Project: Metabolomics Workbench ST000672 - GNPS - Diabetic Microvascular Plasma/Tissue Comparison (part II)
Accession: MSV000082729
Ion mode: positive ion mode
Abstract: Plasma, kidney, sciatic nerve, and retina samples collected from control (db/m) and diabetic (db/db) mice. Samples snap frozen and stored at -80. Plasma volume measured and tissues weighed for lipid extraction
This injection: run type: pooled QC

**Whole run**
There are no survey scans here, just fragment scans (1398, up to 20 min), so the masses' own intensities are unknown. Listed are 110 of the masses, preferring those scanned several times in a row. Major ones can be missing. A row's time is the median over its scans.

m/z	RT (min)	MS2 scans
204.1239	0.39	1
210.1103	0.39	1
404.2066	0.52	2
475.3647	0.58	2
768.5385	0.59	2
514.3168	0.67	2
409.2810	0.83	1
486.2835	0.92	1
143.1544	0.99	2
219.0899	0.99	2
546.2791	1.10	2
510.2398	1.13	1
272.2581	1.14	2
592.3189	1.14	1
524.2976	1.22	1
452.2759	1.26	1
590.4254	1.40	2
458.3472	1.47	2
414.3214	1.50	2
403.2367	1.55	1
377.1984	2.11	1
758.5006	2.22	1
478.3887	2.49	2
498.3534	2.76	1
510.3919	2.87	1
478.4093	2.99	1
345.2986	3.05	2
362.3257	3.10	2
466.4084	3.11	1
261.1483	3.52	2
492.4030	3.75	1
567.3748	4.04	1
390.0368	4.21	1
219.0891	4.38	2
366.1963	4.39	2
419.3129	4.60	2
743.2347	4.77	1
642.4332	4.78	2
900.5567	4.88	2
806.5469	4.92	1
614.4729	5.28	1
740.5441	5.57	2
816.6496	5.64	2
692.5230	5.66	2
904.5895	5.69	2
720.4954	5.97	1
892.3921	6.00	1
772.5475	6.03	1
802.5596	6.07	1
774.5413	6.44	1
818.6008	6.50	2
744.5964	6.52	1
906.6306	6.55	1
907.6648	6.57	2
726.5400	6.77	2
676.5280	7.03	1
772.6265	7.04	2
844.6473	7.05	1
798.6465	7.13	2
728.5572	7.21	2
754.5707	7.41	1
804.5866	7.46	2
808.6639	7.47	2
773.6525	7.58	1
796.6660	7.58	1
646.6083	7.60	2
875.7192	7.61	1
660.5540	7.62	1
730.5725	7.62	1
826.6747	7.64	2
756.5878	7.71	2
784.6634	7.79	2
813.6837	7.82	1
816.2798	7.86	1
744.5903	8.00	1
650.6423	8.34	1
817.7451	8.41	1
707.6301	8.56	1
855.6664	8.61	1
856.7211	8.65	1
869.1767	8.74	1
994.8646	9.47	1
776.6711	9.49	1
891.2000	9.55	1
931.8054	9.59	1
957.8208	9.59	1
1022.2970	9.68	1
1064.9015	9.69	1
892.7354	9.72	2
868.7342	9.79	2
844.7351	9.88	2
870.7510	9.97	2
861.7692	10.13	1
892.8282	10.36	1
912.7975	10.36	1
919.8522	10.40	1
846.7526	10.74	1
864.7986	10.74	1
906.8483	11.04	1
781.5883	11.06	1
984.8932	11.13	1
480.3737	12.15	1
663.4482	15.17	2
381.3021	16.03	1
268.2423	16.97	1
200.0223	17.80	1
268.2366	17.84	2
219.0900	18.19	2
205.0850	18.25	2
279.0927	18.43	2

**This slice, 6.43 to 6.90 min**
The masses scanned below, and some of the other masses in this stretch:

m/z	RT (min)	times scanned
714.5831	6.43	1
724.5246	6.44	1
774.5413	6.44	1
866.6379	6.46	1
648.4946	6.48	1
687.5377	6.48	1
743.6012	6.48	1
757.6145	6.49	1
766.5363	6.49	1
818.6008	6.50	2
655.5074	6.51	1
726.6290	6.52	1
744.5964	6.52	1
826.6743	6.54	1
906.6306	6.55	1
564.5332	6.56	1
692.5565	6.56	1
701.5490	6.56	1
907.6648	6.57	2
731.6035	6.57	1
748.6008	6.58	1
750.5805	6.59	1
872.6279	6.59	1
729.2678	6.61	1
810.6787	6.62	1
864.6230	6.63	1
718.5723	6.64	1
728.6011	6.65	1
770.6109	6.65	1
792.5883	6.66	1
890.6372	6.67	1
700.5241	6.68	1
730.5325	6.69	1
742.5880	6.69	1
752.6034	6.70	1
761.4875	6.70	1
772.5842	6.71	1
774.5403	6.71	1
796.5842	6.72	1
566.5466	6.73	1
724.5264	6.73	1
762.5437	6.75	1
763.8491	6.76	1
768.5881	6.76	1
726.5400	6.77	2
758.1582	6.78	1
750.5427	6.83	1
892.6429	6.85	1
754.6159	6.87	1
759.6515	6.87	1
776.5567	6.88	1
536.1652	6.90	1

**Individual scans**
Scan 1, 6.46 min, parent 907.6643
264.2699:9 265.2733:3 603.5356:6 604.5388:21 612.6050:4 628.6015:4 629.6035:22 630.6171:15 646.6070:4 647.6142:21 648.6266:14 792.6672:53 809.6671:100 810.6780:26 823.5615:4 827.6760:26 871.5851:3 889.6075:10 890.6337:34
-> Peaks explained: 890.6337 C48H92NO11S+, 827.6760 C47H91N2O9+, 810.6780 C48H92NO8+, 630.6171 C42H80NO2+. Ion C48H95N2O11S+, likely [M+NH4]+ of C48H91NO11S; structure open. Estimated probability 0.89. Likely class: Sphingolipids.

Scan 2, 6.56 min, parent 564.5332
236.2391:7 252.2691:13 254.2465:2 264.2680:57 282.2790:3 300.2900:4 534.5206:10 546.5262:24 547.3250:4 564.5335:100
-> Fragments: 546.5262 C36H68NO2+, 534.5206 C35H68NO2+, 300.2900 C18H38NO2+, 264.2680 C18H34N+, 252.2691 C17H34N+, 236.2391 C16H30N+. Fragments are those of a ceramide. Mass fits Cer 18:1;O2/18:1, C36H69NO3, as [M+H]+.

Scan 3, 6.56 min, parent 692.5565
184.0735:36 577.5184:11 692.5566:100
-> Peaks explained: 577.5184 C37H69O4+, 184.0735 C5H15NO4P+. ether phosphatidylcholine; PC O-30:0; C38H78NO7P; [M+H]+.

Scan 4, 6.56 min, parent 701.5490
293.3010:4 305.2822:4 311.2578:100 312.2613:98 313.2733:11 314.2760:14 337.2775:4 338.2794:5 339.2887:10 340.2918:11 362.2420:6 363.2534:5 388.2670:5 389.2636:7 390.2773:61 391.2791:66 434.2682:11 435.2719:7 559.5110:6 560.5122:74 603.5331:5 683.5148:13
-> Ion formula probably C40H78O7P+. This ion alone may not settle the call.

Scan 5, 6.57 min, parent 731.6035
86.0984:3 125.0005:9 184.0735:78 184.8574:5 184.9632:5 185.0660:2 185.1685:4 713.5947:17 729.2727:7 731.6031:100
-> Assigned ions: 713.5947 C41H82N2O5P+, 184.0735 C5H15NO4P+, 125.0005 C2H6O4P+. Lipid: SM 36:1;O2 (C41H83N2O6P, [M+H]+).

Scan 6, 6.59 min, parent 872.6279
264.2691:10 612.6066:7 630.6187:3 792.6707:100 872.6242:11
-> Elutes with scan 1, and the two masses fit one molecule, C48H91NO11S, as [M+NH4]+ there and [M+H-H2O]+ here. So this ion is probably C48H90NO10S+.

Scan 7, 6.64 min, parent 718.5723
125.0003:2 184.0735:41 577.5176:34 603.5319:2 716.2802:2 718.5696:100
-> Peaks explained: 577.5176 C37H69O4+, 184.0735 C5H15NO4P+, 125.0003 C2H6O4P+. ether phosphatidylcholine; PC O-32:1; C40H80NO7P; [M+H]+.

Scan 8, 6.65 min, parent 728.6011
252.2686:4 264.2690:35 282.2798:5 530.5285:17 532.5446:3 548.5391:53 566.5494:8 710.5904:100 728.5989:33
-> Assigned ions: 710.5904 C42H80NO7+, 548.5391 C36H70NO2+. HexCer 18:1;O2/18:0, C42H81NO8, [M+H]+; hexosylceramide by its class-specific fragments. Double-bond positions are not determined.

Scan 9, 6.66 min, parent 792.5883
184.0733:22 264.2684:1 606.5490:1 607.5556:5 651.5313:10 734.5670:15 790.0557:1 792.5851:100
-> ether phosphatidylcholine; PC O-38:6; C46H82NO7P; [M+H]+.

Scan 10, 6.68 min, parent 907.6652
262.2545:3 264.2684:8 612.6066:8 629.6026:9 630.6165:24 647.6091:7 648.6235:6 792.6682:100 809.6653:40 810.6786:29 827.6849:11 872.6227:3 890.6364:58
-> Fragments: 890.6364 C48H92NO11S+, 810.6786 C48H92NO8+. Ion C48H95N2O11S+, likely [M+NH4]+ of C48H91NO11S; structure open. Estimated probability 0.97.

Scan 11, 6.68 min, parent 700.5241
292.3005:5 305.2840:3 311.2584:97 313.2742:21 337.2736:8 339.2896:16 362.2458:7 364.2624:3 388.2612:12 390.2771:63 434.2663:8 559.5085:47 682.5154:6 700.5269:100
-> Fragments: 390.2771 C20H41NO4P+, 311.2584 C19H35O3+. Ion C39H75NO7P+, likely [M+H]+ of C39H74NO7P; structure open. Estimated probability 1.00. Likely class: Glycerophospholipids.

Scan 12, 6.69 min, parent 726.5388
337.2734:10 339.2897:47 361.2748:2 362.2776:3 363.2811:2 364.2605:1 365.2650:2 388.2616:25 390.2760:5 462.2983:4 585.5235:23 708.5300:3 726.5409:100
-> Fragments: 585.5235 C39H69O3+, 339.2897 C21H39O3+, 337.2734 C21H37O3+. Ion C41H77NO7P+, likely [M+H]+ of C41H76NO7P; structure open. Estimated probability 0.98. Likely class: Glycerophospholipids.

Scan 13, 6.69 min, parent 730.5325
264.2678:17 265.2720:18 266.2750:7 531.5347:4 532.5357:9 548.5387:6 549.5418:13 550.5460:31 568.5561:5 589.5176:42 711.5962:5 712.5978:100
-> Lipid: PE 35:2 (C40H76NO8P, [M+H]+).

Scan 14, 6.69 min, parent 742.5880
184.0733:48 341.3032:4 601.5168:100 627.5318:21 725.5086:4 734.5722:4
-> Candidate ion formulas, none certain: C46H81NO4P+ 0.12.

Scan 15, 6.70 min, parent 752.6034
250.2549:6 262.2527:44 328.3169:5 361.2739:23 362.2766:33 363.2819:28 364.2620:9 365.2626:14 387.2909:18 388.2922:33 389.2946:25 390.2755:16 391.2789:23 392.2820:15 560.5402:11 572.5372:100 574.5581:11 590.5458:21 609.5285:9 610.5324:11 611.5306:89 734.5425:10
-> Ion formula probably C44H82NO8+. This ion alone may not settle the call. Estimated probability 0.70.

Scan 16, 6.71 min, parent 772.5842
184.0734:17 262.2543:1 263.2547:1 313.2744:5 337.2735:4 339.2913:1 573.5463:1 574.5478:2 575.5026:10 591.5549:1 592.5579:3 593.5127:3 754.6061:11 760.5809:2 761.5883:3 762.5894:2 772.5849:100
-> Fragment formulas: 593.5127 C37H69O5+, 575.5026 C37H67O4+, 339.2913 C21H39O3+, 337.2735 C21H37O3+, 313.2744 C19H37O3+, 184.0734 C5H15NO4P+. The ion is best explained as C43H83NO8P+.

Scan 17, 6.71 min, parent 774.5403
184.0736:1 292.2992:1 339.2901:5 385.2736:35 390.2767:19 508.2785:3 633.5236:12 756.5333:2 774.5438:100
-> Assigned product ions: 508.2785 C27H43NO6P+, 339.2901 C21H39O3+. Ion C45H77NO7P+, likely [M+H]+ of C45H76NO7P; structure open. Estimated probability 1.00.

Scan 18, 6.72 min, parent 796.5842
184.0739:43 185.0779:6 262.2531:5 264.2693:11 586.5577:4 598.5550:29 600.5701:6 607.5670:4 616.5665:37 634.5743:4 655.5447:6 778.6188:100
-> Fragments: 616.5665 C40H74NO3+, 598.5550 C40H72NO2+, 184.0739 C5H15NO4P+. Composition C45H83NO8P+; not identified further. Estimated probability 0.92.

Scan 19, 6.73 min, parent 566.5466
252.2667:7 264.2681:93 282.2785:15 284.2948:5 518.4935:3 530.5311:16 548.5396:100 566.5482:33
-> Fragments are those of a ceramide. Mass fits Cer 18:1;O2/18:0, C36H71NO3, as [M+H]+.

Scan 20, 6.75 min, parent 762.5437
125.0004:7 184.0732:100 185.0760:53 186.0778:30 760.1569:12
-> Peaks explained: 184.0732 C5H15NO4P+, 125.0004 C2H6O4P+. Lipid: PC O-36:7 (C44H76NO7P, [M+H]+).

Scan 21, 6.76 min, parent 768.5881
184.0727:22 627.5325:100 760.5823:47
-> Ion C44H83NO7P+, likely [M+H]+ of C44H82NO7P; structure open. Estimated probability 0.75.

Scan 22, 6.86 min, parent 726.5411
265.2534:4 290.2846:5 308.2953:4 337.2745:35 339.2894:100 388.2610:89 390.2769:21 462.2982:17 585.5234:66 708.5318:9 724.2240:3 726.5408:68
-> Fragment formulas: 585.5234 C39H69O3+, 339.2894 C21H39O3+, 337.2745 C21H37O3+. Ion C41H77NO7P+, likely [M+H]+ of C41H76NO7P; structure open. Estimated probability 0.99.

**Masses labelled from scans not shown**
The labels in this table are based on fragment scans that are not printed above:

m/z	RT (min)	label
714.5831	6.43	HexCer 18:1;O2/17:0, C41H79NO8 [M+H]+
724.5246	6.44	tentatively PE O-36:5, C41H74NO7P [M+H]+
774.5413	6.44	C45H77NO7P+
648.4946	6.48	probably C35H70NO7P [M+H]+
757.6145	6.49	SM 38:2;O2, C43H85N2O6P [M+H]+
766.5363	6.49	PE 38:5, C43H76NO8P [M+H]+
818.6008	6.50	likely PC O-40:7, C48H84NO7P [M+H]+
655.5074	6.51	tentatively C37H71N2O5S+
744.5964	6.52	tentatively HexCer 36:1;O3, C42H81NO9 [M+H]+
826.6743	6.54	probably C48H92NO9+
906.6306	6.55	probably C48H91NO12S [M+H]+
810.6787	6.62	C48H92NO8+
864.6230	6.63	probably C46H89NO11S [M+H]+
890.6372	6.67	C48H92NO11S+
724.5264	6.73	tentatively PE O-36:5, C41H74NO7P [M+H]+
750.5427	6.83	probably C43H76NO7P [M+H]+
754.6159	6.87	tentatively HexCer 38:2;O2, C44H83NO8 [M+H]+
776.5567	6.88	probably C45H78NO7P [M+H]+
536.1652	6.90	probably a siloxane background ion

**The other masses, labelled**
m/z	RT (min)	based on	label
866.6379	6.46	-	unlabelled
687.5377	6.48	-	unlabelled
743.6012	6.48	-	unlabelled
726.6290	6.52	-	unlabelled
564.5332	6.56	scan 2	Cer 18:1;O2/18:1, C36H69NO3 [M+H]+
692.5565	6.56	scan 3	PC O-30:0, C38H78NO7P [M+H]+
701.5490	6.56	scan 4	tentatively C40H78O7P+
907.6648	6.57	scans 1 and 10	probably C48H91NO11S [M+NH4]+
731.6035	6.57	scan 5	SM 36:1;O2, C41H83N2O6P [M+H]+
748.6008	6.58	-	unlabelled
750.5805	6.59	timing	probably [M+Na]+ of the molecule that gives 728.6011 (HexCer 18:1;O2/18:0)
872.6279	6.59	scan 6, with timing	probably [M+H-H2O]+ of the molecule that gives 907.6648 (C48H91NO11S)
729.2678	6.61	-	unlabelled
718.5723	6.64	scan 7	PC O-32:1, C40H80NO7P [M+H]+
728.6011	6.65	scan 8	HexCer 18:1;O2/18:0, C42H81NO8 [M+H]+
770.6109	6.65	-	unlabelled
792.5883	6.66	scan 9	PC O-38:6, C46H82NO7P [M+H]+
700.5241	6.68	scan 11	probably C39H74NO7P [M+H]+
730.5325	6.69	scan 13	PE 35:2, C40H76NO8P [M+H]+
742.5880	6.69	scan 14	unlabelled
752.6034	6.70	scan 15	tentatively C44H82NO8+
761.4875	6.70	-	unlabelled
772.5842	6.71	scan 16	C43H83NO8P+
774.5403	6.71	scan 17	probably C45H76NO7P [M+H]+
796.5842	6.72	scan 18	C45H83NO8P+
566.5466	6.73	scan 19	Cer 18:1;O2/18:0, C36H71NO3 [M+H]+
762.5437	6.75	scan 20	PC O-36:7, C44H76NO7P [M+H]+
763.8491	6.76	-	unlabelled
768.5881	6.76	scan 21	probably C44H82NO7P [M+H]+
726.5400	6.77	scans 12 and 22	probably C41H76NO7P [M+H]+
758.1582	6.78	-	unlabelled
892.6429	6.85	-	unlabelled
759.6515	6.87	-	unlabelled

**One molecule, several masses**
- At 6.57 min, 2 masses probably come from one molecule, C48H91NO11S: 907.6648 [M+NH4]+ and 872.6279 [M+H-H2O]+.
- At 6.65 min, 2 masses probably come from one molecule, HexCer 18:1;O2/18:0 (C42H81NO8): 728.6011 [M+H]+ and 750.5805 [M+Na]+.